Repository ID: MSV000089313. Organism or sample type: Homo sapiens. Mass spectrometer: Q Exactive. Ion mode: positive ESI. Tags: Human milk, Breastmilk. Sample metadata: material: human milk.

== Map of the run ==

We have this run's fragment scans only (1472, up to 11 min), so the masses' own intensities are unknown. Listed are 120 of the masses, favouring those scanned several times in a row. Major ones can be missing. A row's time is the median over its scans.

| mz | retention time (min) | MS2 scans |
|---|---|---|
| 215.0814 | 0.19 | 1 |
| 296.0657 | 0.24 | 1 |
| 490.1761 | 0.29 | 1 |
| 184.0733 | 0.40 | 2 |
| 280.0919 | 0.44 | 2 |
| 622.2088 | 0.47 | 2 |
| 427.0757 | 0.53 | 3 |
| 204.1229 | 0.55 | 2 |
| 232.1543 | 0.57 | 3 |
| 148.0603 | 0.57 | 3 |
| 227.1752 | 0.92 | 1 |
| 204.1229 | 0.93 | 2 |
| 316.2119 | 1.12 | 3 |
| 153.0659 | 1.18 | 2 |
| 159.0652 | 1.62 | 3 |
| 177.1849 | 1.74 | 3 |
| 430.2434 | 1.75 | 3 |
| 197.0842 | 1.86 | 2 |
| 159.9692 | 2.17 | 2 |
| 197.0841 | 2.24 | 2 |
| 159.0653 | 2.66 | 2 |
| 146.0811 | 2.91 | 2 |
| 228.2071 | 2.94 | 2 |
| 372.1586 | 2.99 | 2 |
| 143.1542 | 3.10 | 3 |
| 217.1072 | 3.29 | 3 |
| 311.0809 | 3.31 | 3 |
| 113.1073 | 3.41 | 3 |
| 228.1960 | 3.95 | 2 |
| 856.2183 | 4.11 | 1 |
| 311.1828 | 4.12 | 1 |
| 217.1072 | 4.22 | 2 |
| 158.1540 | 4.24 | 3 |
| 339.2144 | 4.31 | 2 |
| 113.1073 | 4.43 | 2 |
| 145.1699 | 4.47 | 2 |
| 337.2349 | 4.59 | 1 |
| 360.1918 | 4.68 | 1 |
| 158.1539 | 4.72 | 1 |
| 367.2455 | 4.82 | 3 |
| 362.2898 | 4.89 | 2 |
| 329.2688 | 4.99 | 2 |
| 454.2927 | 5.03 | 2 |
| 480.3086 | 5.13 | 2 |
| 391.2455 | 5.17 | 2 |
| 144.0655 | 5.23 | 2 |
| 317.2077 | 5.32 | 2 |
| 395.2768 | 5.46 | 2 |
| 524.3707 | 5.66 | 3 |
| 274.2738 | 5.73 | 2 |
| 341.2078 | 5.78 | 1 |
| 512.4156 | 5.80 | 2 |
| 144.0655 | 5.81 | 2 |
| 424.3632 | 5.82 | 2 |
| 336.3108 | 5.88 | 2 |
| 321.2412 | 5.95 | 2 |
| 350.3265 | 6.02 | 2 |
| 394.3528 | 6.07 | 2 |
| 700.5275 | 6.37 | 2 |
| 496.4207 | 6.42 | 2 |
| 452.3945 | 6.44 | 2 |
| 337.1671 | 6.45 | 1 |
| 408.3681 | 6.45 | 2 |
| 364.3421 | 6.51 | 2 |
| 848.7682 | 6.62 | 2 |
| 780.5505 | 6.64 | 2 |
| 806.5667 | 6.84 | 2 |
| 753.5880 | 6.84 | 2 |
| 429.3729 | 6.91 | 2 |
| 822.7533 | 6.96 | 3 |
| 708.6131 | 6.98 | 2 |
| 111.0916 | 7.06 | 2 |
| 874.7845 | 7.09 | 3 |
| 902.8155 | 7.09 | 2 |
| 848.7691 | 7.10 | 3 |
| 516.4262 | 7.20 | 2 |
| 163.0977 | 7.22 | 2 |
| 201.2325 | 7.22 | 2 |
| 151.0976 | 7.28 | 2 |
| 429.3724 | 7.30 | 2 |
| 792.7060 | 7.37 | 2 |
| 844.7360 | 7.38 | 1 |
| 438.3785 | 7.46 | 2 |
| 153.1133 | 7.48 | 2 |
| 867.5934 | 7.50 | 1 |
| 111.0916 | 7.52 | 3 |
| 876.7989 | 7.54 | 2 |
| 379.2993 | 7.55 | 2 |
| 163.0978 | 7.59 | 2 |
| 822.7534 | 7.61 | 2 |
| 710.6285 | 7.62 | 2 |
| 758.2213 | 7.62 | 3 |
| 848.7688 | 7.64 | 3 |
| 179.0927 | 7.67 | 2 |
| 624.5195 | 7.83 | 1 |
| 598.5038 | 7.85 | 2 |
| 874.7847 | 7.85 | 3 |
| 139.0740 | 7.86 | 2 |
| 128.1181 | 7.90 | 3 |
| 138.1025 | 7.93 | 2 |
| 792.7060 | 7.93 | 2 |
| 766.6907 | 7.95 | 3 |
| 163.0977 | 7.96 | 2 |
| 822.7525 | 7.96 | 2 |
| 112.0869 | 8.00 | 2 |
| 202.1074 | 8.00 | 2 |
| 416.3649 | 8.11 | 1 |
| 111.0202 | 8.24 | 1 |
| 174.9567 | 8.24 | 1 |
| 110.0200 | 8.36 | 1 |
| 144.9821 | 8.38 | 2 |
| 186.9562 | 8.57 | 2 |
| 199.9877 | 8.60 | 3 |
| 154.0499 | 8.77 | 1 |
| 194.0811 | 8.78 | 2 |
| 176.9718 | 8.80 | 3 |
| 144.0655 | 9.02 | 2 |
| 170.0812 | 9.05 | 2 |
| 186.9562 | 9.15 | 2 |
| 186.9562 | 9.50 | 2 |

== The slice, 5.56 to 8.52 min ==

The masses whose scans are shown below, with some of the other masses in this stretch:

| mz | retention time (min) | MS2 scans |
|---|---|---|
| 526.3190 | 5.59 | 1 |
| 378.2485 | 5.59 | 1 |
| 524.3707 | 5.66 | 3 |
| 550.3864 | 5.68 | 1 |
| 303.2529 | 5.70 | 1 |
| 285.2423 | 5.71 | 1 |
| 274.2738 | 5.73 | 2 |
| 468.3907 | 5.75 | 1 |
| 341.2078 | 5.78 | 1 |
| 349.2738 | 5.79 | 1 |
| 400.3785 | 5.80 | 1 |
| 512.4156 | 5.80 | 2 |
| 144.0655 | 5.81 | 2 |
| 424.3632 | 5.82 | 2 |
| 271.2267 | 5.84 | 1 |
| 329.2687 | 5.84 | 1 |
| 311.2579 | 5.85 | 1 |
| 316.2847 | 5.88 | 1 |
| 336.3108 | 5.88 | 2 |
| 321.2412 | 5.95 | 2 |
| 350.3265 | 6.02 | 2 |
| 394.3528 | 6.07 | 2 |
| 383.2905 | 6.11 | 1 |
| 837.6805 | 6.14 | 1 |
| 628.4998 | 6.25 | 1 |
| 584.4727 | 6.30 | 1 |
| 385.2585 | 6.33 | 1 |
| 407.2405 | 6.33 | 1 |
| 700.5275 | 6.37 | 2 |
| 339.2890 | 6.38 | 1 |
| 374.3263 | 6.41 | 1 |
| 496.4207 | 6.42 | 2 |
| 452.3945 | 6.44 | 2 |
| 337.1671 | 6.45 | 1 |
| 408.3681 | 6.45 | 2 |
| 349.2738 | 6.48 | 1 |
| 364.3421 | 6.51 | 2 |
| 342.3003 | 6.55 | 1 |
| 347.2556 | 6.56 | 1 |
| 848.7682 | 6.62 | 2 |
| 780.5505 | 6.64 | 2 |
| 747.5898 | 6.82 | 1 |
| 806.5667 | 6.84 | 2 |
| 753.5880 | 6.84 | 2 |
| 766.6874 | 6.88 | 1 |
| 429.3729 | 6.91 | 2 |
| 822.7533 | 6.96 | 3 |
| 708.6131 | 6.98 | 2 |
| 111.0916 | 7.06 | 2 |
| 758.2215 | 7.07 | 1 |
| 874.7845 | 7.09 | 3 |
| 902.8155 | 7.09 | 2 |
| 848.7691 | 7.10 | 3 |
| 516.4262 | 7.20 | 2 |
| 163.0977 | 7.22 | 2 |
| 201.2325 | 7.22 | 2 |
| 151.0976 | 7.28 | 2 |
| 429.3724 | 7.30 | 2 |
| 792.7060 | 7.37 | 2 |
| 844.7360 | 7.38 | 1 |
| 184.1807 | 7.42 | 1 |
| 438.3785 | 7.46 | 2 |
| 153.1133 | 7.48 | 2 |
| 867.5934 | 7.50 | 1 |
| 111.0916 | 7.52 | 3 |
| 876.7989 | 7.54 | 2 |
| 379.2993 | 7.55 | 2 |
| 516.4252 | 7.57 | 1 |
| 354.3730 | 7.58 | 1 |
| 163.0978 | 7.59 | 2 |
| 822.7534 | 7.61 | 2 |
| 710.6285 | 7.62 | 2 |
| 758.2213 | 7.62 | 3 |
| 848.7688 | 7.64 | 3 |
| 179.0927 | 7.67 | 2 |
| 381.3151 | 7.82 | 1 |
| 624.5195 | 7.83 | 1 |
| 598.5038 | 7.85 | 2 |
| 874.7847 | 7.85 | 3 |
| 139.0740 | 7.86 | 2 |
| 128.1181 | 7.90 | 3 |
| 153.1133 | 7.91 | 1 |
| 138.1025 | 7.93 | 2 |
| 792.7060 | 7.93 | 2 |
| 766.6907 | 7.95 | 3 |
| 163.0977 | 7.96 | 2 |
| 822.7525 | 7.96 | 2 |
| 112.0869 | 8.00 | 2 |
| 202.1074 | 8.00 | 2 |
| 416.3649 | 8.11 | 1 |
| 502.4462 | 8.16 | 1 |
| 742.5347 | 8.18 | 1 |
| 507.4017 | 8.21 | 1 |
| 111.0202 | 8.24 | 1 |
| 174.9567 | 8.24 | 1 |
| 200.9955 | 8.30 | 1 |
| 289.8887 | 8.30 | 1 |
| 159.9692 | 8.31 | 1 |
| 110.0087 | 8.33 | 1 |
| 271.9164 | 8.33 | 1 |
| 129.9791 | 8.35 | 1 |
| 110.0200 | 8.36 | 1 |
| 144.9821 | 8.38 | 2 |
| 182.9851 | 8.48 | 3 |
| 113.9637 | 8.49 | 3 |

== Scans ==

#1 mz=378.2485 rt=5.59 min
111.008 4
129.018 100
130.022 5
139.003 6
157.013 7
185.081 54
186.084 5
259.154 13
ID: Fragment formulas: 259.154 C13H23O5+, 185.081 C9H13O4+, 129.018 C5H5O4+. Putatively Tributyl citrate (C18H32O7, [M+NH4]+): CCCCOC(=O)CC(O)(CC(=O)OCCCC)C(=O)OCCCC

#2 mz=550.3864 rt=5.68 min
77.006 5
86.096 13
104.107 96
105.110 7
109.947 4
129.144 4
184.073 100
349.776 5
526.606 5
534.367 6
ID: Fragment formulas: 184.073 C5H15NO4P+, 104.107 C5H14NO+, 86.096 C5H12N+. LPC 20:1, C28H56NO7P, [M+H]+; lysophosphatidylcholine by its class-specific fragments.

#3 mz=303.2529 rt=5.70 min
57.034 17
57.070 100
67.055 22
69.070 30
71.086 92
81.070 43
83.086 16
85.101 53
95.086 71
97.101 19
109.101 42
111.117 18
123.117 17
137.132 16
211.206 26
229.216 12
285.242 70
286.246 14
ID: [M+H]+ of MG 14:0, C17H34O4; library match, given at the level the spectrum supports. Branching and the place of the chain on the backbone are not determined.

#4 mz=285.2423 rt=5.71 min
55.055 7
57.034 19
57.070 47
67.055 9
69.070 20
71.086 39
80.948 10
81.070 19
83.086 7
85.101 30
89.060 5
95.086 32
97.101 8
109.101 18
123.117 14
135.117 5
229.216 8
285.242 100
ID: Elutes with scan 3, and together they fit one molecule, C17H34O4, as [M+H]+ there and [M+H-H2O]+ here. That would make the ion C17H33O3+.

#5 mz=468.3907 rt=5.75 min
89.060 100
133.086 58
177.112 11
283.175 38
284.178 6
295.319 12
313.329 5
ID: Likely formula C24H50O7 ([M+NH4]+, ion C24H54NO7+). (p = 0.90).
Structure candidates for C24H50O7 [M+NH4]+, most likely first: Hexaethylene glycol monododecyl ether, CCCCCCCCCCCCOCCOCCOCCOCCOCCOCCO 0.15; CCCCCCCCCCC(C)OCCOCCOCCOCCOCCOCCO (in silico) 0.05; CCCCCCCC(CCCC)OCCOCCOCCOCCOCCOCCO 0.04; not listed 0.76

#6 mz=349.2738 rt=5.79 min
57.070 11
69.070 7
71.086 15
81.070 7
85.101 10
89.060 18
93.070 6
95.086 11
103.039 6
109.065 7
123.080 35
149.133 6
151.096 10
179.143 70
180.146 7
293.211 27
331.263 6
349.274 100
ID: Ion formula C22H37O3+; adduct and structure open. (p = 0.98)

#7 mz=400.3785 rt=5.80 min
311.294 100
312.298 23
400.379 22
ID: Ion formula C24H50NO3+; adduct and structure open. (p = 0.98).
Structure candidates for C24H50NO3 [M]+, most likely first: 2-hydroxyethyl-dimethyl-(2-octadecanoyloxyethyl)azanium, CCCCCCCCCCCCCCCCCC(=O)OCC[N+](C)(C)CCO 0.42; not listed 0.58

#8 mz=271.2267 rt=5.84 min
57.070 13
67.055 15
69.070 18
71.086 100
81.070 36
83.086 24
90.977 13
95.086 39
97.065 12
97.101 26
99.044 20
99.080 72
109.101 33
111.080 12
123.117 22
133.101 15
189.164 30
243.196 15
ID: Likely formula C16H30O3 ([M+H]+, ion C16H31O3+). (p = 0.96).
Structure candidates for C16H30O3 [M+H]+, most likely first: ethyl 9-oxotetradecanoate, CCCCCC(=O)CCCCCCCC(=O)OCC 0.49; not listed 0.51

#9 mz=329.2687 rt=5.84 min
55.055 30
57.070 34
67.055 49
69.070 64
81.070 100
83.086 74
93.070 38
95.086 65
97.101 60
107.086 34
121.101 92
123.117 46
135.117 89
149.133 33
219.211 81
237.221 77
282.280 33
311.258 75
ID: Likely formula C19H36O4 ([M+H]+, ion C19H37O4+). (p = 0.96)

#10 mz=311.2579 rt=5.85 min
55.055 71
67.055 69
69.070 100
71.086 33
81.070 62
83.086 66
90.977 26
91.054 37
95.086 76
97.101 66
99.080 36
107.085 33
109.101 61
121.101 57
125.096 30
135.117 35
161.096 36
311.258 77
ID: Comes out with scan 9, and together they fit one molecule, C19H36O4, as [M+H]+ there and [M+H-H2O]+ here. So this ion is probably C19H35O3+.

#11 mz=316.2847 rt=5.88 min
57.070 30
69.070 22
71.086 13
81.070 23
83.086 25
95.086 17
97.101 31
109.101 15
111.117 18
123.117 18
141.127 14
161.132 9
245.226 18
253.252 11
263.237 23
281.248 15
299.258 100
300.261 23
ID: Ion formula C18H38NO3+; adduct and structure open. (p = 1.00)

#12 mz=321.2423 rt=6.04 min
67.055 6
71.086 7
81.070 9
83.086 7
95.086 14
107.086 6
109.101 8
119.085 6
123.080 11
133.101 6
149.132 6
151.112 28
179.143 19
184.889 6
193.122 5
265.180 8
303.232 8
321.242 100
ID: Ion formula C20H33O3+; adduct and structure open. (p = 1.00)

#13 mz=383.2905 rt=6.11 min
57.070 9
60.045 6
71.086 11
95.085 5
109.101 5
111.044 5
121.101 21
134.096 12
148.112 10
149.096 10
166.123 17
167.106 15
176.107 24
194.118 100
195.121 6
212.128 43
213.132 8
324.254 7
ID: Assigned product ions: 212.128 C11H18NO3+, 194.118 C11H16NO2+, 176.107 C11H14NO+, 121.101 C9H13+. Likely formula C21H35NO4 ([M+NH4]+, ion C21H39N2O4+). (p = 0.96)

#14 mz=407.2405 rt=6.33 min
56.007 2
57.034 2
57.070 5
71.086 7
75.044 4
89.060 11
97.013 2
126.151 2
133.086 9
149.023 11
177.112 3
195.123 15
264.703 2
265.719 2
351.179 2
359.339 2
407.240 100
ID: Likely formula C21H36O6 ([M+Na]+, ion C21H36NaO6+). This ion alone may not settle the call. (p = 0.90)

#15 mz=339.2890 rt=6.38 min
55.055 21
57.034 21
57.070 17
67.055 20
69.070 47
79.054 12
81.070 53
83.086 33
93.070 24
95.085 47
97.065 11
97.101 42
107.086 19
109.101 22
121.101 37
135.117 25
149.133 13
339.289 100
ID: Assigned ions: 97.101 C7H13+, 95.085 C7H11+, 81.070 C6H9+, 69.070 C5H9+. Ion formula C21H39O3+; adduct and structure open. (p = 1.00) Likely class: Glycerolipids.

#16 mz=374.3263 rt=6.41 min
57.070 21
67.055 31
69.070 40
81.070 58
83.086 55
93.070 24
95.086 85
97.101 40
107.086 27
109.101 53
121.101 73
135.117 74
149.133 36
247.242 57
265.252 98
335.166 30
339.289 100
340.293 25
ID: Tentative: MG 18:1 (C21H40O4, [M+NH4]+).

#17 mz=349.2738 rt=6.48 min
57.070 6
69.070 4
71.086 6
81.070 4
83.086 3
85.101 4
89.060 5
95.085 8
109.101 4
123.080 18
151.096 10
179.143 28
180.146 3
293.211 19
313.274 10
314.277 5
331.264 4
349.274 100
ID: Ion formula C22H37O3+; adduct and structure open. (p = 0.98)

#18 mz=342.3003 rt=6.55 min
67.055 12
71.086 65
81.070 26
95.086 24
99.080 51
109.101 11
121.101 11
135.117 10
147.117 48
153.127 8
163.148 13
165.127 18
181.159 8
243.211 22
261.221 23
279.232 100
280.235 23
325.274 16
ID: Neutral losses: NH3 to 325.274. A weak lead: FA 18:2;O ethyl ester, C20H36O3, [M+NH4]+. (p = 0.66)

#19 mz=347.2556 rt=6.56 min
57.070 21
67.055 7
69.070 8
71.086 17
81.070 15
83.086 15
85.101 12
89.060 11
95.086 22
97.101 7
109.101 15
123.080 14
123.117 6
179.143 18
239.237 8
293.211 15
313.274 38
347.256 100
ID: Elutes with scan 18, and together they fit one molecule, C20H36O3, as [M+NH4]+ there and [M+Na]+ here. That would make the ion C20H36NaO3+.

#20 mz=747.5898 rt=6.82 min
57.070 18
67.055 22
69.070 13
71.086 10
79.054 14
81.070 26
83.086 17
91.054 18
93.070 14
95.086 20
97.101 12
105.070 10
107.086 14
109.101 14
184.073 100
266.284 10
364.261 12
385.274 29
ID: By mass alone: 95.086 C7H11+, 91.054 C7H7+, 83.086 C6H11+, 81.070 C6H9+, 67.055 C5H7+. Commonly read as 91.054 (benzyl or tropylium), though other structures fit. Candidate ion formulas, none certain: C42H84O8P+ 0.76. The first would be C42H83O8P as [M+H]+. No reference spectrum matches.

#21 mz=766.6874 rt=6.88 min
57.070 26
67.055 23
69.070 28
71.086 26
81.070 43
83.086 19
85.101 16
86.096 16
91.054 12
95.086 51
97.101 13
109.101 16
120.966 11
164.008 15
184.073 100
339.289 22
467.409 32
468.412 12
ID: By mass alone: 95.086 C7H11+, 81.070 C6H9+, 71.086 C5H11+, 69.070 C5H9+, 57.070 C4H9+. No confident formula. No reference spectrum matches.

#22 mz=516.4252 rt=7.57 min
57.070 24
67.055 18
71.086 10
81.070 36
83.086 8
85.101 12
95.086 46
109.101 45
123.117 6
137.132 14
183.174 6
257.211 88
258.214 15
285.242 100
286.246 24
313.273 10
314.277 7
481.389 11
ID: Neutral losses: H2O + NH3 to 481.389. Likely formula C29H54O6 ([M+NH4]+, ion C29H58NO6+). (p = 0.96) Likely class: Glycerolipids.

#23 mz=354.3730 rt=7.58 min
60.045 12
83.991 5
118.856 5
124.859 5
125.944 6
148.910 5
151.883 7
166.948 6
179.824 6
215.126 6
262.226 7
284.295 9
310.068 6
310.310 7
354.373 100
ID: Peaks explained: 310.310 C20H40NO+, 284.295 C18H38NO+, 60.045 C2H6NO+. Best ion formula, uncertain: C23H48NO+.

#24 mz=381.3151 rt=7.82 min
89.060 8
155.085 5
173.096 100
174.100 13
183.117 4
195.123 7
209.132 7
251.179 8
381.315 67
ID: Candidate ion formulas, none certain: C27H41O+ 0.70. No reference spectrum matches.

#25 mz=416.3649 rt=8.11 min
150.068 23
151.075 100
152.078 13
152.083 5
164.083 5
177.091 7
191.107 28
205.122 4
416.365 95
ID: By mass alone: 151.075 C9H11O2+. Candidate ion formulas, none certain: C24H51NO2P+ 0.09. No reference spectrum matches.

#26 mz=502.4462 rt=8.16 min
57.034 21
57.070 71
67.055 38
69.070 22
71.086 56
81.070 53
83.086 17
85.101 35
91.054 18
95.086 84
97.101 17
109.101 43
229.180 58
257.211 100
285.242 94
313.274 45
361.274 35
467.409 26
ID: Fragment formulas: 285.242 C17H33O3+, 257.211 C15H29O3+, 95.086 C7H11+, 57.070 C4H9+. [M+NH4]+ of DG 26:0, C29H56O5 (rule-based lipid annotation). Sum composition; the individual chains are not resolved.

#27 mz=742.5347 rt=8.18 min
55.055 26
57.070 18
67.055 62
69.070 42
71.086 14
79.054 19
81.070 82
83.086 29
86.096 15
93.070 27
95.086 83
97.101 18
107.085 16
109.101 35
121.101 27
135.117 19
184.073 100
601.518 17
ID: Best ion formula, uncertain: C41H77NO8P+. (p = 0.54)

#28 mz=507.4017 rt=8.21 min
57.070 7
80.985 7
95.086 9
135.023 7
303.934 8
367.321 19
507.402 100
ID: Elutes with scan 26, and together they fit one molecule, C29H56O5, as [M+NH4]+ there and [M+Na]+ here. That would make the ion C29H56NaO5+.

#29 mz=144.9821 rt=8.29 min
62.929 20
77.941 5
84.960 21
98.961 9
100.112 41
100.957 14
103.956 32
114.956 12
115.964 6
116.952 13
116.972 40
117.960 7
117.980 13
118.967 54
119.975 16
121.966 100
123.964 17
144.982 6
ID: Likely inorganic or metal-containing ion. (p = 0.80)

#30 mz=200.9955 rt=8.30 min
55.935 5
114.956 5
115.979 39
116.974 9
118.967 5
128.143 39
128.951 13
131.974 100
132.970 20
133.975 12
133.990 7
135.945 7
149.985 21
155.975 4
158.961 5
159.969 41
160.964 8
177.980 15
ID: Likely inorganic or metal-containing ion. (p = 0.80)

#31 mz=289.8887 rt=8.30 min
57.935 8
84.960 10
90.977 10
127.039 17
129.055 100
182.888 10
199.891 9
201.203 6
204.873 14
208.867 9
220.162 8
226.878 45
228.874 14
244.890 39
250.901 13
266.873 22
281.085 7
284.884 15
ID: Likely inorganic or metal-containing ion. (p = 0.80)

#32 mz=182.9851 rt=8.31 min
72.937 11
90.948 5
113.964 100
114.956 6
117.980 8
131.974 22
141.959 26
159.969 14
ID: Likely inorganic or metal-containing ion. (p = 0.80)

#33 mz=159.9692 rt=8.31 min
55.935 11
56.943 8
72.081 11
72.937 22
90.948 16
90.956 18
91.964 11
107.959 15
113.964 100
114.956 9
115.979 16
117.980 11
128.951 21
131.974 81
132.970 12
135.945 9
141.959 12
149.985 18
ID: Likely inorganic or metal-containing ion. (p = 0.80)

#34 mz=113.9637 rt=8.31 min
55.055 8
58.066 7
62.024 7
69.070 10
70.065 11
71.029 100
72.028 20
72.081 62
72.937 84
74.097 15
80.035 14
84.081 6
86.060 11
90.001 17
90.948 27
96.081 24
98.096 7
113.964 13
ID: Probably not a sample metabolite as such: iron adduct ion, FeC2H4NO+. A better scan would help confirm this. (p = 0.95)

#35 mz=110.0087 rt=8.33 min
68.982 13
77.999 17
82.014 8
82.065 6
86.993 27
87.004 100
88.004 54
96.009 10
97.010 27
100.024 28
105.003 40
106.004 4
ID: Probably not a sample metabolite as such: magnesium adduct ion, MgC3H4NO2+. (p = 0.94)

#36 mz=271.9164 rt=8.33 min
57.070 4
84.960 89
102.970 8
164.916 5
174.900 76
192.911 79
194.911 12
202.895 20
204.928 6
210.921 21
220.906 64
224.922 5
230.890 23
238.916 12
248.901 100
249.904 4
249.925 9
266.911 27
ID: Likely inorganic or metal-containing ion. (p = 0.80)

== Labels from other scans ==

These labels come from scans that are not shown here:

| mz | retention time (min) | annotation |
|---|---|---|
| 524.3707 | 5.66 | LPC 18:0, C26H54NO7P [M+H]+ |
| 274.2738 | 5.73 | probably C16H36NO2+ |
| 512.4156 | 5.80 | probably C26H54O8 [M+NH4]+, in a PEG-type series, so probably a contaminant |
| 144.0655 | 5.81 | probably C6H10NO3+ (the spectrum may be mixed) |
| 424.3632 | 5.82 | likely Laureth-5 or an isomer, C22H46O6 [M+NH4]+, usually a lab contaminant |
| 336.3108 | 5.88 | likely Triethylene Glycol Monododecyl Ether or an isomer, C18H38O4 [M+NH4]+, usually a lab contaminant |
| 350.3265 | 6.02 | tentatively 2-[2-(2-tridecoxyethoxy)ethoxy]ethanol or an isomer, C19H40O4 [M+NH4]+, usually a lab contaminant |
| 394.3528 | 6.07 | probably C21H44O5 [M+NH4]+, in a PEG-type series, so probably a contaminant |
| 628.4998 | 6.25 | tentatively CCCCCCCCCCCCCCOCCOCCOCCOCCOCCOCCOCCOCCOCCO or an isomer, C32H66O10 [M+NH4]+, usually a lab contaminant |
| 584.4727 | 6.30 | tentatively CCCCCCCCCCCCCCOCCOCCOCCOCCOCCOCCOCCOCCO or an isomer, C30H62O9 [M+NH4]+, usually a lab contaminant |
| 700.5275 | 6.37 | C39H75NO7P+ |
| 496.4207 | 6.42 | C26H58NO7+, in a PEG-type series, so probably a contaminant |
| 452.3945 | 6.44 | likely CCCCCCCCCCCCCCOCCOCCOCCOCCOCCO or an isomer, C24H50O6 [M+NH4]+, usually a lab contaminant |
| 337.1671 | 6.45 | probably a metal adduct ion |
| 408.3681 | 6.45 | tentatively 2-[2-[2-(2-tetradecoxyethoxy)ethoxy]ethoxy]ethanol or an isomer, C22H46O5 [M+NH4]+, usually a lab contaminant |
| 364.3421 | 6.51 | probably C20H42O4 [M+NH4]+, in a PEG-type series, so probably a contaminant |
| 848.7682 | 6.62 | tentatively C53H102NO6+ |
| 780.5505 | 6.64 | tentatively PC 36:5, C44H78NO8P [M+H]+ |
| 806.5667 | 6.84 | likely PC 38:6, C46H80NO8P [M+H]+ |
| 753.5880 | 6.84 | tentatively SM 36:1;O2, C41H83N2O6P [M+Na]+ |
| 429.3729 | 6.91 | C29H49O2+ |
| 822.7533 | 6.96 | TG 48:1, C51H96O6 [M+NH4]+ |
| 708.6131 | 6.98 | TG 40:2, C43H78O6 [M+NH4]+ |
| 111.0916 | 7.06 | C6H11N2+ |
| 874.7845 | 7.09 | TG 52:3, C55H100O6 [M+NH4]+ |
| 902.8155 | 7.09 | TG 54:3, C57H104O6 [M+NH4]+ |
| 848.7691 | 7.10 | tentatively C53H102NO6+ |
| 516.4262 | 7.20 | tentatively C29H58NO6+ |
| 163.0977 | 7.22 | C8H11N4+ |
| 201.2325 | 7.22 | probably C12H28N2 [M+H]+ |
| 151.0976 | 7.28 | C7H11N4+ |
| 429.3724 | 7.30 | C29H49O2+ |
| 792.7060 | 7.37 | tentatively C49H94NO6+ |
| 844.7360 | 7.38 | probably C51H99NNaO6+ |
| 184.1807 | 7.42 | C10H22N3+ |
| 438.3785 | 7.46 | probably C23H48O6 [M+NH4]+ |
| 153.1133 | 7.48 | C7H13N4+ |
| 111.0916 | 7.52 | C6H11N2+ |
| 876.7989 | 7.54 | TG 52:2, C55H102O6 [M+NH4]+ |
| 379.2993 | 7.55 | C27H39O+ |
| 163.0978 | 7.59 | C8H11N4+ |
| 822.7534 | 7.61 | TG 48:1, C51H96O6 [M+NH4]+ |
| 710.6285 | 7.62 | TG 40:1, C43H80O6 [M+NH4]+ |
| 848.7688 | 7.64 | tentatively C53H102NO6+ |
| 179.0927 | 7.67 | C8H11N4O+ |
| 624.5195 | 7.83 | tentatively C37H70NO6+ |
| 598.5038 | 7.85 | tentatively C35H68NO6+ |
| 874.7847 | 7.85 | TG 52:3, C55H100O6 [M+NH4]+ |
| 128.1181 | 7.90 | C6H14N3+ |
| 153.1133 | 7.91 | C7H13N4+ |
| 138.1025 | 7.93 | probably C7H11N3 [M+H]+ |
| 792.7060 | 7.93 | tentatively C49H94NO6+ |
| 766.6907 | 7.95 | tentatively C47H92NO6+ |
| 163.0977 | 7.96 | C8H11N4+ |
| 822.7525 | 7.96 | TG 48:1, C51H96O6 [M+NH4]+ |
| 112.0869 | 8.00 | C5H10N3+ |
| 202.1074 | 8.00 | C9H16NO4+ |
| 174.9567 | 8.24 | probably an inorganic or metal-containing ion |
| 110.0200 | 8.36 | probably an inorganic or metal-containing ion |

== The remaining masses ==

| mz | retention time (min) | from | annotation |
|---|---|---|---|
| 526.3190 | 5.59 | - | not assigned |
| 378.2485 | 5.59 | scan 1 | putatively Tributyl citrate, C18H32O7 [M+NH4]+, usually a lab contaminant |
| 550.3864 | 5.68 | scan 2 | LPC 20:1, C28H56NO7P [M+H]+ |
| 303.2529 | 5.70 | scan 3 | putatively MG 14:0, C17H34O4 [M+H]+ |
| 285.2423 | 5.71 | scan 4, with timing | probably [M+H-H2O]+ of the molecule that gives 303.2529 (putatively MG 14:0) |
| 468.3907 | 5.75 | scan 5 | probably C24H50O7 [M+NH4]+, in a PEG-type series, so probably a contaminant |
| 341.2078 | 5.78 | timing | probably [M+K]+ of the molecule that gives 303.2529 (putatively MG 14:0) |
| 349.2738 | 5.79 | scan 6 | C22H37O3+ |
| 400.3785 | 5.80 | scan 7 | C24H50NO3+ |
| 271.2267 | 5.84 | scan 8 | probably C16H30O3 [M+H]+ |
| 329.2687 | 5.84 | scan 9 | probably C19H36O4 [M+H]+ |
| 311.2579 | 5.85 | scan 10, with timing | probably [M+H-H2O]+ of the molecule that gives 329.2687 (C19H36O4) |
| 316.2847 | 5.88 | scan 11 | C18H38NO3+ |
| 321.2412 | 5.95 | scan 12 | C20H33O3+ |
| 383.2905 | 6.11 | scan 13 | probably C21H35NO4 [M+NH4]+ |
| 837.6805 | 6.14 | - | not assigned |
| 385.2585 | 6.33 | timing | probably [M+H]+ of the molecule that gives 407.2405 (C21H36O6) |
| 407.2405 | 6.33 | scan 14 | probably C21H36O6 [M+Na]+ |
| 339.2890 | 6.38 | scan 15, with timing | probably [M+H-H2O]+ of the molecule that gives 374.3263 (tentatively MG 18:1 or an isomer) |
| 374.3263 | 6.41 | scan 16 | tentatively MG 18:1 or an isomer, C21H40O4 [M+NH4]+ |
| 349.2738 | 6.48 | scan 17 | C22H37O3+ |
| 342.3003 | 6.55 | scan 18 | tentatively FA 18:2;O ethyl ester, C20H36O3 [M+NH4]+ |
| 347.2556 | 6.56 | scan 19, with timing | probably [M+Na]+ of the molecule that gives 342.3003 (tentatively FA 18:2;O ethyl ester) |
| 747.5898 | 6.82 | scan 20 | not assigned |
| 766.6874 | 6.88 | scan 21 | not assigned |
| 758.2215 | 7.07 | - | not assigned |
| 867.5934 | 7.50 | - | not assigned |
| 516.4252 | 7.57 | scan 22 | probably C29H54O6 [M+NH4]+ |
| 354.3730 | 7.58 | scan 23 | tentatively C23H48NO+ |
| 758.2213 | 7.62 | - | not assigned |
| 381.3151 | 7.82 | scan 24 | not assigned |
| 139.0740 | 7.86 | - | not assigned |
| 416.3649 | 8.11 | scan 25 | not assigned |
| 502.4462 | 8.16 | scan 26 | DG 26:0, C29H56O5 [M+NH4]+ |
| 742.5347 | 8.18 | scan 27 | tentatively C41H77NO8P+ |
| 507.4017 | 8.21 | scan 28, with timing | probably [M+Na]+ of the molecule that gives 502.4462 (DG 26:0) |
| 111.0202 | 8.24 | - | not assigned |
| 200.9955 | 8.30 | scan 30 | probably an inorganic or metal-containing ion |
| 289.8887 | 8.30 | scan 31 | probably an inorganic or metal-containing ion |
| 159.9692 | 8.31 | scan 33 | probably an inorganic or metal-containing ion |
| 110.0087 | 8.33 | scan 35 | probably a magnesium adduct ion |
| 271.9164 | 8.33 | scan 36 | probably an inorganic or metal-containing ion |
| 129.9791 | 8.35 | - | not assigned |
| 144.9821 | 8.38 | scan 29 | probably an inorganic or metal-containing ion |
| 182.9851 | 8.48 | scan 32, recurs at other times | probably an inorganic or metal-containing ion (perhaps background, or a peak's tail) |
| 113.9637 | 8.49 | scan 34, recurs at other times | probably an iron adduct ion (perhaps background, or a peak's tail) |

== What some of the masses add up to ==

- At 5.70 min, 3 masses probably come from one molecule, putatively MG 14:0 (C17H34O4): 303.2529 [M+H]+, 341.2078 [M+K]+ and 285.2423 [M+H-H2O]+.
- At 5.84 min, 2 masses probably come from one molecule, C19H36O4: 329.2687 [M+H]+ and 311.2579 [M+H-H2O]+.
- At 6.33 min, 2 masses probably come from one molecule, C21H36O6: 407.2405 [M+Na]+ and 385.2585 [M+H]+.
- At 6.41 min, 2 masses probably come from one molecule, tentatively MG 18:1 or an isomer (C21H40O4): 374.3263 [M+NH4]+ and 339.2890 [M+H-H2O]+.
- At 6.55 min, 2 masses probably come from one molecule, tentatively FA 18:2;O ethyl ester (C20H36O3): 342.3003 [M+NH4]+ and 347.2556 [M+Na]+.
- At 8.16 min, 2 masses probably come from one molecule, DG 26:0 (C29H56O5): 502.4462 [M+NH4]+ and 507.4017 [M+Na]+.